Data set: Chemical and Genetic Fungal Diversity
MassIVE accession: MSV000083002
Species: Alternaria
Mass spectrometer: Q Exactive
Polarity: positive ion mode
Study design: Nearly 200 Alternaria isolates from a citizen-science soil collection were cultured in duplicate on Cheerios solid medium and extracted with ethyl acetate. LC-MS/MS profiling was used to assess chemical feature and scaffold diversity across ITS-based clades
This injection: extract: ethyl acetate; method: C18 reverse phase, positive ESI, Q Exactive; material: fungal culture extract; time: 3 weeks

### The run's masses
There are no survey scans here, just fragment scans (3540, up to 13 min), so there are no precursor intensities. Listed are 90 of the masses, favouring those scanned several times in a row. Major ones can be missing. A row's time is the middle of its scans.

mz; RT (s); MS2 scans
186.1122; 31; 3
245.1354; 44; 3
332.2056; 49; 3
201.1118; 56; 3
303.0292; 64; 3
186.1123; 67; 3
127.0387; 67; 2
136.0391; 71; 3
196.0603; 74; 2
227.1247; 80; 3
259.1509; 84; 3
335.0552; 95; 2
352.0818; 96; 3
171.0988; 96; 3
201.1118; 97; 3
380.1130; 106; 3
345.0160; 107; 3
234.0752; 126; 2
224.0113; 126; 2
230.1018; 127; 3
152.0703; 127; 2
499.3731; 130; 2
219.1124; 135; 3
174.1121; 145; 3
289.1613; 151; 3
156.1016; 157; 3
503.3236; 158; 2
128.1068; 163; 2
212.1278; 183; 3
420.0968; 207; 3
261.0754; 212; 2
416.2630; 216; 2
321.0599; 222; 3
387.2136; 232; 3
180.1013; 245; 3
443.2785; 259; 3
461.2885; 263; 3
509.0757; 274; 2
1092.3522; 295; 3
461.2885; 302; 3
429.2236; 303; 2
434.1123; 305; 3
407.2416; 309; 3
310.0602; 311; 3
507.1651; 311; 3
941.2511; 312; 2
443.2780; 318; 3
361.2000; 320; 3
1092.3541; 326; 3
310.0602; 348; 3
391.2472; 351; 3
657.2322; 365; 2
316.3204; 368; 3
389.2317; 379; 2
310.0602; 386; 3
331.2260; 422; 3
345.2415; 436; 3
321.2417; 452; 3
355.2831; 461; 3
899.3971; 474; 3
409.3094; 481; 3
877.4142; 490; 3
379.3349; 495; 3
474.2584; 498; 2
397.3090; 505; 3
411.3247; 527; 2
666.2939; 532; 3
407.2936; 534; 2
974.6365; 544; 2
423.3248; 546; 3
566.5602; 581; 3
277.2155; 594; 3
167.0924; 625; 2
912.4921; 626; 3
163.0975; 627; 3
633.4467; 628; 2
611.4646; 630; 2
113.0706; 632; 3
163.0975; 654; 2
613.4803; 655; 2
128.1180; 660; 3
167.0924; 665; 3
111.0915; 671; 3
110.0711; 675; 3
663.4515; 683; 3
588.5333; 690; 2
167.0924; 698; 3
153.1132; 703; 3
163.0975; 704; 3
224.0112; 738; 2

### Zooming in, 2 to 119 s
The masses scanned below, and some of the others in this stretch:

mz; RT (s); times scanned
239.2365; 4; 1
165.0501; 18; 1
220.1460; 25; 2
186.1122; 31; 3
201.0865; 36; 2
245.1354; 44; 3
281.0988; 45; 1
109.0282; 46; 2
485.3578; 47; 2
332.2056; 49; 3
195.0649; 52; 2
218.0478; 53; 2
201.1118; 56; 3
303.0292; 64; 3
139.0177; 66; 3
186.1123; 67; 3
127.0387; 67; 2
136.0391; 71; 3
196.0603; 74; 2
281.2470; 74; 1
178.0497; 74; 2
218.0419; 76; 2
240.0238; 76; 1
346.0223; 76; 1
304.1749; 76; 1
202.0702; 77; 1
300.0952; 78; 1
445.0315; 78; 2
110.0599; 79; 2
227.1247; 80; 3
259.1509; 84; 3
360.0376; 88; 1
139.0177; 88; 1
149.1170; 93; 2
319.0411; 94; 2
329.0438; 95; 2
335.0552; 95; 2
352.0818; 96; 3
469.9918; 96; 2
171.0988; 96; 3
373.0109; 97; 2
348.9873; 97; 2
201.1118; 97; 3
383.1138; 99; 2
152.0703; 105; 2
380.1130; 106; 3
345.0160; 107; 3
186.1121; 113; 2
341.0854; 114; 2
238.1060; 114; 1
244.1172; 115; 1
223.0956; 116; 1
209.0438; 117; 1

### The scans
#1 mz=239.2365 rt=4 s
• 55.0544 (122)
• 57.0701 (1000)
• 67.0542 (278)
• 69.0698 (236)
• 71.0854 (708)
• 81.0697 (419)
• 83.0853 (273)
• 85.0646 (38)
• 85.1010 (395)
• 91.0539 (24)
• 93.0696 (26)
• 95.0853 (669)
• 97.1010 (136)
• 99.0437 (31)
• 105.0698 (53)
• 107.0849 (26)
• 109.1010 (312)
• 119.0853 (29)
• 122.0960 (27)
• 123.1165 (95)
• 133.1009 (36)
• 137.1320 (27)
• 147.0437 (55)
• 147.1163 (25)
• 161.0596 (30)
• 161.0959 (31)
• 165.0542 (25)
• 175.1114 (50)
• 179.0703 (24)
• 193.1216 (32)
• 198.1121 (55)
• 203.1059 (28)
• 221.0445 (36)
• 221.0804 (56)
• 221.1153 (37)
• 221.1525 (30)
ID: The ion is C16H31O+. Estimated probability 1.00. Class: Fatty Acyls.
Annotated peaks:
- 123.1165 C9H15+
- 109.1010 C8H13+
- 97.1010 C7H13+
- 95.0853 C7H11+
- 85.1010 C6H13+
- 83.0853 C6H11+
- 81.0697 C6H9+
- 71.0854 C5H11+
- 69.0698 C5H9+
- 67.0542 C5H7+
- 57.0701 C4H9+
- 55.0544 C4H7+

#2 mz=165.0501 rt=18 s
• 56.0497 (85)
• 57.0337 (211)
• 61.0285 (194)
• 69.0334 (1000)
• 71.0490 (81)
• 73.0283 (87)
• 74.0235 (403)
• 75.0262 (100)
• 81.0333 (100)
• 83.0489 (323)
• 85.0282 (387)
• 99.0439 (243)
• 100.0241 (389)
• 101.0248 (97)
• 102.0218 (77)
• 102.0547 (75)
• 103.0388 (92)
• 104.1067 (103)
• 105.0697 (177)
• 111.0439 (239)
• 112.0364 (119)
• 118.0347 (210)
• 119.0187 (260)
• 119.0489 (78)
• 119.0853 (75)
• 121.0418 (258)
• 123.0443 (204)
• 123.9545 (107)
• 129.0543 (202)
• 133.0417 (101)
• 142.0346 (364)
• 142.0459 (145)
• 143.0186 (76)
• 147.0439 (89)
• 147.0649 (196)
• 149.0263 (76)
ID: Low-mass fragments fit 129.0543 C6H9O3+, 111.0439 C6H7O2+, 103.0388 C4H7O3+, 102.0547 C4H8NO2+, 99.0439 C5H7O2+, 85.0282 C4H5O2+, 83.0489 C5H7O+, 81.0333 C5H5O+, 74.0235 C2H4NO2+, 73.0283 C3H5O2+, 61.0285 C2H5O2+.

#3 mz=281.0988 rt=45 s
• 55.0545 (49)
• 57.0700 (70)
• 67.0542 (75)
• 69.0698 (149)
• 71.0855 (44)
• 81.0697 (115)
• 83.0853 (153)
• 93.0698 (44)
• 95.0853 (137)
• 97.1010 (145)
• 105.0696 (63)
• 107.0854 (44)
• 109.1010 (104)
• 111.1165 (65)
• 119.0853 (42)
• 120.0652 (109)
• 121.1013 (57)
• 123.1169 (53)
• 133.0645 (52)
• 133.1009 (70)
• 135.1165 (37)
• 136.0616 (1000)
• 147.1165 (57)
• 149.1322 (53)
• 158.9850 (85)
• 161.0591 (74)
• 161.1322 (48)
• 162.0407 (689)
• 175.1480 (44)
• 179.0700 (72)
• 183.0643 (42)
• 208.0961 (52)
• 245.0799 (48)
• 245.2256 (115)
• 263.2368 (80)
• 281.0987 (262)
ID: Likely formula C10H12N6O4 ([M+H]+, ion C10H13N6O4+). Estimated probability 0.89.
Possible structures for C10H12N6O4 [M+H]+ (probability):
- 3-hydroxy-2-(7H-purin-6-ylcarbamoylamino)butanoic acid, CC(O)C(NC(=O)Nc1ncnc2nc[nH]c12)C(=O)O, p=37%
- 3-hydroxy-2-(7H-purin-2-ylcarbamoylamino)butanoic acid, CC(O)C(NC(=O)Nc1ncc2[nH]cnc2n1)C(=O)O, p=6%
- 5-(6-aminopurin-9-yl)-3,4-dihydroxyoxolane-2-carboxamide, NC(=O)C1OC(n2cnc3c(N)ncnc32)C(O)C1O, p=4%
- CC(O)C(NC(=O)Nc1ncnc2[nH]ncc12)C(=O)O, p=4%
- other, p=49%
Annotated peaks:
- 281.0987 precursor
- 162.0407 C6H4N5O+
- 136.0616 C5H6N5+
- 120.0652 C4H10NO3+
- 83.0853 C6H11+
- 81.0697 C6H9+
- 69.0698 C5H9+
- 67.0542 C5H7+
- 57.0700 C4H9+
- 55.0545 C4H7+

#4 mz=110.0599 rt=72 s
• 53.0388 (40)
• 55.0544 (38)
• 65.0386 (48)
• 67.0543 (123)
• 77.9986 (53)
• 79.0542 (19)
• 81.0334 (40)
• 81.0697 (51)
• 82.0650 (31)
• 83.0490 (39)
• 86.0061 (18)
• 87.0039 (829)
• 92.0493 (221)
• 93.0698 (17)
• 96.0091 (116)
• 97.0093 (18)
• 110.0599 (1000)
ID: Likely formula C6H7NO ([M+H]+, ion C6H8NO+).

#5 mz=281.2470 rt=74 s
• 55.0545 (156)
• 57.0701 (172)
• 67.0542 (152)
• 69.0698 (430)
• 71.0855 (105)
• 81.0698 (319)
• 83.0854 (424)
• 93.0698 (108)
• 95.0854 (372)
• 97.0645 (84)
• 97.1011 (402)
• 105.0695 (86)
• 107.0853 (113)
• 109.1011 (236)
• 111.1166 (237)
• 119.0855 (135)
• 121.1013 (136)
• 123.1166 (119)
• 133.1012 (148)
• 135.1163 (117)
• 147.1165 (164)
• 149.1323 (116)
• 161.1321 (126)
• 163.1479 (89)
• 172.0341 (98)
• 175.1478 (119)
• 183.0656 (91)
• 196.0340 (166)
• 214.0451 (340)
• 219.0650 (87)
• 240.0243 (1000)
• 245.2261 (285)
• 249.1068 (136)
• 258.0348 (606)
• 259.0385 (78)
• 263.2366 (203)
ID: The ion is C18H33O2+. Estimated probability 1.00.
Annotated peaks:
- 263.2366 C18H31O+ (loss of H2O)
- 245.2261 C18H29+ (loss of 2 H2O)
- 163.1479 C12H19+
- 149.1323 C11H17+
- 147.1165 C11H15+
- 135.1163 C10H15+
- 133.1012 C10H13+
- 123.1166 C9H15+
- 121.1013 C9H13+
- 119.0855 C9H11+
- 111.1166 C8H15+
- 109.1011 C8H13+
- 107.0853 C8H11+
- 105.0695 C8H9+
- 97.1011 C7H13+
- 97.0645 C6H9O+
- 95.0854 C7H11+
- 93.0698 C7H9+
- 83.0854 C6H11+
- 81.0698 C6H9+
- 71.0855 C5H11+
- 69.0698 C5H9+
- 67.0542 C5H7+
- 57.0701 C4H9+
- 55.0545 C4H7+

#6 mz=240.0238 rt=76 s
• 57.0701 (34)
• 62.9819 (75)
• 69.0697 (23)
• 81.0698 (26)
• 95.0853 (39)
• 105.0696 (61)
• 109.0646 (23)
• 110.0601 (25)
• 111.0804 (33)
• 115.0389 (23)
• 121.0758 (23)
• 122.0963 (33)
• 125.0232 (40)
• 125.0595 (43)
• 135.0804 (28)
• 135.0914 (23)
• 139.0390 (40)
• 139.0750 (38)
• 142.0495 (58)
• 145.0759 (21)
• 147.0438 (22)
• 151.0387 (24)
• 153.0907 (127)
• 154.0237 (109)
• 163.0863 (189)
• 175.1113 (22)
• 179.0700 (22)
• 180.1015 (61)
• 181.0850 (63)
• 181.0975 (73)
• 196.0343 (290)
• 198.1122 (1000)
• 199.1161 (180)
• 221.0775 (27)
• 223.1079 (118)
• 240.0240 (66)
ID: Neutral losses: CO2 to 196.0343, C3H2O3 to 154.0237.

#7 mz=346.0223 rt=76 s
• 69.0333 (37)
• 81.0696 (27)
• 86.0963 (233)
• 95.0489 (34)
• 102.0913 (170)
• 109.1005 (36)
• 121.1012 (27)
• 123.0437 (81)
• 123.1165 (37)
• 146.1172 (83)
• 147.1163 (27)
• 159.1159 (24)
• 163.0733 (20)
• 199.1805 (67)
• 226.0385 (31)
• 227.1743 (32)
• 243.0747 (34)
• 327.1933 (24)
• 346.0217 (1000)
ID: Low-mass fragments fit 123.1165 C9H15+, 123.0437 C7H7O2+, 121.1012 C9H13+, 109.1005 C8H13+, 102.0913 C5H12NO+, 95.0489 C6H7O+, 86.0963 C5H12N+, 81.0696 C6H9+, 69.0333 C4H5O+.

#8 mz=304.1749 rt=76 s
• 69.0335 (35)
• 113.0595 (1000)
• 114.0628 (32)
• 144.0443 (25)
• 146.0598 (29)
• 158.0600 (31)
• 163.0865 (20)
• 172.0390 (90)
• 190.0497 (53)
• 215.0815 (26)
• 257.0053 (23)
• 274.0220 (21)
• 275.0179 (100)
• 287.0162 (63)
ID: [M+NH4]+ of C14H22O6, probably C=C(C)C(=O)OCCOCCOCCOC(=O)C(=C)C. Estimated probability 0.72. Class: Carboxylic acids and derivatives.
Possible structures for C14H22O6 [M+NH4]+ (probability):
- C=C(C)C(=O)OCCOCCOCCOC(=O)C(=C)C, p=72%
- other, p=28%
Annotated peaks:
- 113.0595 C6H9O2+ from *CCOC(=O)C(=C)C

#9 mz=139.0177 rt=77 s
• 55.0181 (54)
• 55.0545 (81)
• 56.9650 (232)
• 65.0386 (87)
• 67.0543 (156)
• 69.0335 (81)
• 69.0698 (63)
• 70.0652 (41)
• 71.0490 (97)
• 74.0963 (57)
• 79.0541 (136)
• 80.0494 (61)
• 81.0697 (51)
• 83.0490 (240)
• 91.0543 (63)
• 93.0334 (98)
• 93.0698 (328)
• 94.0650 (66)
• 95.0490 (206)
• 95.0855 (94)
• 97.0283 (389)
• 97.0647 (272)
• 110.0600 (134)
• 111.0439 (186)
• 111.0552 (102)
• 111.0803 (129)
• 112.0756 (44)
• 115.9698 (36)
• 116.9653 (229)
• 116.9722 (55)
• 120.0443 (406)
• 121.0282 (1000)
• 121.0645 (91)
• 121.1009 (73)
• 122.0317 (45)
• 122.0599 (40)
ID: Low-mass fragments fit 65.0386 C5H5+, 55.0545 C4H7+.

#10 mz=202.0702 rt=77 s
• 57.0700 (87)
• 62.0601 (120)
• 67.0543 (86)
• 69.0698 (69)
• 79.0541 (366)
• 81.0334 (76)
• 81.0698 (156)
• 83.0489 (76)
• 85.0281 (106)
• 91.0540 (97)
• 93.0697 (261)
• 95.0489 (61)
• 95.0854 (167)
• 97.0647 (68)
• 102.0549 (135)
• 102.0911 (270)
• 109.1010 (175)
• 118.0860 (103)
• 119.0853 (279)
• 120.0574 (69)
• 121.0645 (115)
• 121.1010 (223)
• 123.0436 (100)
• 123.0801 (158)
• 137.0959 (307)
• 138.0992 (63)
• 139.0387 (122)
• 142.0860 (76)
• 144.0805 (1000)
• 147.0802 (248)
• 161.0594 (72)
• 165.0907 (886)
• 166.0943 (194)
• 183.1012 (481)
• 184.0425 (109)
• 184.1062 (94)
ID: Best ion formula, uncertain: C8H12NO5+. This scan alone may not settle the call. Much of the strong signal is not assigned to this ion.

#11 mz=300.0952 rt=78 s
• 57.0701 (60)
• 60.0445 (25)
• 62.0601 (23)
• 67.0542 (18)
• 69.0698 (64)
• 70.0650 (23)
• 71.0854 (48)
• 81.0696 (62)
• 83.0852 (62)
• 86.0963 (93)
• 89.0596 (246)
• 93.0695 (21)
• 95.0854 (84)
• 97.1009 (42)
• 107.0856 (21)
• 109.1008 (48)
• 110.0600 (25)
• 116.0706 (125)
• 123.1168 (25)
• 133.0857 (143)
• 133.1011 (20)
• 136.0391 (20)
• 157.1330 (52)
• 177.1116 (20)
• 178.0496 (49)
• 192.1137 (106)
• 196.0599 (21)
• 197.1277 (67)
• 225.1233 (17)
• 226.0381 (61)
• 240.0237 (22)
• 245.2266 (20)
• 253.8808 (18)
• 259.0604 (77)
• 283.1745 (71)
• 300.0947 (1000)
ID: Low-mass fragments fit 133.0857 C6H13O3+, 116.0706 C5H10NO2+, 110.0600 C6H8NO+, 109.1008 C8H13+, 107.0856 C8H11+, 97.1009 C7H13+, 95.0854 C7H11+, 93.0695 C7H9+, 89.0596 C4H9O2+, 86.0963 C5H12N+, 83.0852 C6H11+, 81.0696 C6H9+, 71.0854 C5H11+, 70.0650 C4H8N+, 69.0698 C5H9+, 67.0542 C5H7+, 62.0601 C2H8NO+, 60.0445 C2H6NO+, 57.0701 C4H9+.

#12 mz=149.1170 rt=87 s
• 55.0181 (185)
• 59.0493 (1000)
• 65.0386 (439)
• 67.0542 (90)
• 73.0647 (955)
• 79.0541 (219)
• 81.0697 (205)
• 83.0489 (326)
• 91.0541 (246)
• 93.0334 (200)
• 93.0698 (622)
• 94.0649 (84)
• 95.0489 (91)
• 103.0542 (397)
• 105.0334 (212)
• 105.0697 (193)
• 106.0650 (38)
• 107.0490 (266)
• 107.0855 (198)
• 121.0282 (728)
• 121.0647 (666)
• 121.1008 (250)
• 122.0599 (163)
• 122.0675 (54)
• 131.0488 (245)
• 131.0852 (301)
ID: Likely formula C7H16O3 ([M+H]+, ion C7H17O3+).

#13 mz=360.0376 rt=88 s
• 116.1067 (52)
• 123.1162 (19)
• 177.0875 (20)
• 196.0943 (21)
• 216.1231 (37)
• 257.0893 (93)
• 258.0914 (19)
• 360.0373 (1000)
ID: Low-mass fragments fit 123.1162 C9H15+, 116.1067 C6H14NO+.

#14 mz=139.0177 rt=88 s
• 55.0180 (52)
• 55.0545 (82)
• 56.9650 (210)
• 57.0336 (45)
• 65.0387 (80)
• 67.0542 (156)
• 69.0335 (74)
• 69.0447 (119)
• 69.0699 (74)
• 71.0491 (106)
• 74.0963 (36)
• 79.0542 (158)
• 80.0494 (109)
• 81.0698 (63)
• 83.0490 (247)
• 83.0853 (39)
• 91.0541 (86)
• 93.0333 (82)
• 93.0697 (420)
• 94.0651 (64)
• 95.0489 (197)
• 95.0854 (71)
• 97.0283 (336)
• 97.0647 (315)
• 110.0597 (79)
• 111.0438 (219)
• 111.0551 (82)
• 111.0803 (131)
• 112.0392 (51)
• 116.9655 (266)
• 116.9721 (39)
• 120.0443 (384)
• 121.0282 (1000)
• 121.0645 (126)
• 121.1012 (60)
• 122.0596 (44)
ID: Low-mass fragments fit 65.0387 C5H5+, 55.0545 C4H7+.

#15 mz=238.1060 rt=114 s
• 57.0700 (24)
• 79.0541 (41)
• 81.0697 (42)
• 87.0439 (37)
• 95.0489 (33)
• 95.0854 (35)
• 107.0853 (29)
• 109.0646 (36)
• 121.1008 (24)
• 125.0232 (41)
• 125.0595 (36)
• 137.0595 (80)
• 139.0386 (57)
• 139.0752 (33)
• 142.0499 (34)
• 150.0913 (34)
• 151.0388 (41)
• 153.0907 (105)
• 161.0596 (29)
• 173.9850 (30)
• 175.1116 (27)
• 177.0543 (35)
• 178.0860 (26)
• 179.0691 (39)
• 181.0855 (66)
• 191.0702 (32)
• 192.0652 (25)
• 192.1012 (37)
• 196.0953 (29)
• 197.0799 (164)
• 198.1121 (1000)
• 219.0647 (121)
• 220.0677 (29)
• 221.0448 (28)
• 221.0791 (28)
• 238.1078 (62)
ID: Likely formula C12H15NO4 ([M+H]+, ion C12H16NO4+). This scan alone may not settle the call. Estimated probability 0.73.
Annotated peaks:
- 238.1078 precursor
- 197.0799 C10H13O4+ (loss of C2H3N)
- 181.0855 C10H13O3+ (loss of C2H3NO)
- 153.0907 C9H13O2+ (loss of C3H3NO2)
- 151.0388 C8H7O3+ (loss of C4H9NO)
- 139.0386 C7H7O3+ (loss of C5H9NO)
- 137.0595 C8H9O2+
- 125.0232 C6H5O3+
- 81.0697 C6H9+
- 79.0541 C6H7+

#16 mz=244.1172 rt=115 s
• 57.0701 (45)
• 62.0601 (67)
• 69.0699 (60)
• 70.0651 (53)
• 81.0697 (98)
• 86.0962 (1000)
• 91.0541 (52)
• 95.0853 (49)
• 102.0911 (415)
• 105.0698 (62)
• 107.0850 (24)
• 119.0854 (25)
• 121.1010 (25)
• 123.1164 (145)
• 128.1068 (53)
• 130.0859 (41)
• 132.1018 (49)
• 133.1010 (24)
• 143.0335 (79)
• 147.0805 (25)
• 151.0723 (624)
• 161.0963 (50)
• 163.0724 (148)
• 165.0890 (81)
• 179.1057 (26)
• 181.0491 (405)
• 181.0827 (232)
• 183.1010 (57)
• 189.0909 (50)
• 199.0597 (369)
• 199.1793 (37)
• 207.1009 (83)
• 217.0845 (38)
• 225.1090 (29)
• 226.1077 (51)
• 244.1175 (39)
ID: Best ion formula, uncertain: C11H18NO5+. Estimated probability 0.81.
Annotated peaks:
- 244.1175 precursor
- 226.1077 C11H16NO4+ (loss of H2O)
- 199.0597 C9H11O5+ (loss of C2H7N)
- 183.1010 C10H15O3+ (loss of CH3NO2)
- 181.0491 C9H9O4+
- 143.0335 C6H7O4+
- 123.1164 C9H15+
- 105.0698 C8H9+
- 95.0853 C7H11+
- 91.0541 C7H7+
- 81.0697 C6H9+
- 69.0699 C5H9+
- 57.0701 C4H9+

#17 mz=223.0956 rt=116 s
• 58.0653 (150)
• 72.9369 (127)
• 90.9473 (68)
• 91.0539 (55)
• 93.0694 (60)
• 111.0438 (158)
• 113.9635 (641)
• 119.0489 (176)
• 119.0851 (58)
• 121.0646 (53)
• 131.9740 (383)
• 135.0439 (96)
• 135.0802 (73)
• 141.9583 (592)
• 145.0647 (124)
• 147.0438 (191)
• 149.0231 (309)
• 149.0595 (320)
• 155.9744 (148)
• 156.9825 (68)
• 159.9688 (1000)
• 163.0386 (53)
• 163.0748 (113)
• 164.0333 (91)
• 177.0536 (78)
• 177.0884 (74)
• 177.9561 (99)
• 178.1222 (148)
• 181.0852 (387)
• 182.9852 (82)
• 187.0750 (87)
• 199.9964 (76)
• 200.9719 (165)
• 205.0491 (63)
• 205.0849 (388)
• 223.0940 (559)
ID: Neutral losses: H2O to 205.0849, C2H2O to 181.0852, C2H4O2 to 163.0748. Low-mass fragments fit 135.0802 C9H11O+, 121.0646 C8H9O+, 119.0851 C9H11+, 111.0438 C6H7O2+, 93.0694 C7H9+, 91.0539 C7H7+, 58.0653 C3H8N+.

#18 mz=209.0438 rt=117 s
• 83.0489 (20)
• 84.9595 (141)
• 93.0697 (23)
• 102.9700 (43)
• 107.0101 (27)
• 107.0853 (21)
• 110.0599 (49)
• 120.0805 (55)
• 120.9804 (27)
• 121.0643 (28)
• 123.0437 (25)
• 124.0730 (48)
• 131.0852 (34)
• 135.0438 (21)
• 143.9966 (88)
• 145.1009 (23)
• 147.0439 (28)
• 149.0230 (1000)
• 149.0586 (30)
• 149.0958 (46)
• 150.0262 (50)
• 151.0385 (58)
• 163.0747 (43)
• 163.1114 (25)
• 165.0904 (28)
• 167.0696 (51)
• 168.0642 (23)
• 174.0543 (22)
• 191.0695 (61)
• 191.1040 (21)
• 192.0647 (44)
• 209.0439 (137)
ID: Likely formula C10H8O5 ([M+H]+, ion C10H9O5+). Estimated probability 0.86.
Annotated peaks:
- 209.0439 precursor
- 151.0385 C8H7O3+ (loss of C2H2O2)
- 149.0230 C8H5O3+ (loss of C2H4O2)

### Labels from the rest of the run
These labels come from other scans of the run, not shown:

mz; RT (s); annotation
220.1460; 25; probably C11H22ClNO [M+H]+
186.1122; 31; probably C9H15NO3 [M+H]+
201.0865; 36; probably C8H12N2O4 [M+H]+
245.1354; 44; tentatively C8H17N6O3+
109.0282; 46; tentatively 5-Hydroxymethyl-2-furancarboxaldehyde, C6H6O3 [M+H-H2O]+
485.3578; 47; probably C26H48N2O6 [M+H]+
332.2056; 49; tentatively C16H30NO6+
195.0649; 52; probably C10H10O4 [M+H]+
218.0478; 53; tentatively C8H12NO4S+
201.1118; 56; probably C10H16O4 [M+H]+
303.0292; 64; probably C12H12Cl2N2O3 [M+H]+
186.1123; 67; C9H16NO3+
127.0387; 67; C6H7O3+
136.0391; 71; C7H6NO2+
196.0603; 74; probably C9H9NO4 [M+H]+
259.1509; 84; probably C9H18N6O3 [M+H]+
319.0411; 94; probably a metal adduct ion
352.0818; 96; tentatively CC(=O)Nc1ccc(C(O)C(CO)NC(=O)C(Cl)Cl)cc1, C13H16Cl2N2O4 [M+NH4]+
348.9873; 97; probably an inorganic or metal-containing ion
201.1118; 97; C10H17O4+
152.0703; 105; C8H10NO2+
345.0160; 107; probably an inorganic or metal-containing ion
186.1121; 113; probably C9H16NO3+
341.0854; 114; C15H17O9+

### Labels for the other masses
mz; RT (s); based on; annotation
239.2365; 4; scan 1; C16H31O+
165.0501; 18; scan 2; not assigned
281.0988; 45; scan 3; probably C10H12N6O4 [M+H]+
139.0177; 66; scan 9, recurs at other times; not assigned (perhaps background, or a peak's tail)
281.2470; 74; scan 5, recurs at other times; C18H33O2+ (perhaps background, or a peak's tail)
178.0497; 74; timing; probably [M+H-H2O]+ of the molecule that gives 196.0603 (C9H9NO4)
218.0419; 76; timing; probably [M+Na]+ of the molecule that gives 196.0603 (C9H9NO4)
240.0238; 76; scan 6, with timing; probably [M+2Na-H]+ of the molecule that gives 196.0603 (C9H9NO4)
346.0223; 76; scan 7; not assigned
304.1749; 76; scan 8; likely C=C(C)C(=O)OCCOCCOCCOC(=O)C(=C)C, C14H22O6 [M+NH4]+, usually a lab contaminant
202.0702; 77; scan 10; tentatively C8H12NO5+ (the spectrum may be mixed)
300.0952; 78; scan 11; not assigned
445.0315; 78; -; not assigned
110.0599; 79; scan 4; probably C6H7NO [M+H]+
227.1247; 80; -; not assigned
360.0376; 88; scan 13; not assigned
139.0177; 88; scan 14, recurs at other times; not assigned (perhaps background, or a peak's tail)
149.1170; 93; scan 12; probably C7H16O3 [M+H]+
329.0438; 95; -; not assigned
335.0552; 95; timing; probably [M+H]+ of the molecule that gives 352.0818 (tentatively CC(=O)Nc1ccc(C(O)C(CO)NC(=O)C(Cl)Cl)cc1)
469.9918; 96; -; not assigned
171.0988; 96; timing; probably [M+Na]+ of the molecule that gives 149.1170 (C7H16O3)
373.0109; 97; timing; probably [M+K]+ of the molecule that gives 352.0818 (tentatively CC(=O)Nc1ccc(C(O)C(CO)NC(=O)C(Cl)Cl)cc1)
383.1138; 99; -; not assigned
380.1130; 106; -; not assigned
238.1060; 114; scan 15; probably C12H15NO4 [M+H]+
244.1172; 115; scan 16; tentatively C11H18NO5+
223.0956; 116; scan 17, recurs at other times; not assigned (perhaps background, or a peak's tail)
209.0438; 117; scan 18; probably C10H8O5 [M+H]+

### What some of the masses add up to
- At 74 s, 4 masses probably come from one molecule, C9H9NO4: 196.0603 [M+H]+, 218.0419 [M+Na]+, 178.0497 [M+H-H2O]+ and 240.0238 [M+2Na-H]+.
- At 93 s, 2 masses probably come from one molecule, C7H16O3: 149.1170 [M+H]+ and 171.0988 [M+Na]+.
- At 96 s, 3 masses probably come from one molecule, tentatively CC(=O)Nc1ccc(C(O)C(CO)NC(=O)C(Cl)Cl)cc1 (C13H16Cl2N2O4): 352.0818 [M+NH4]+, 335.0552 [M+H]+ and 373.0109 [M+K]+.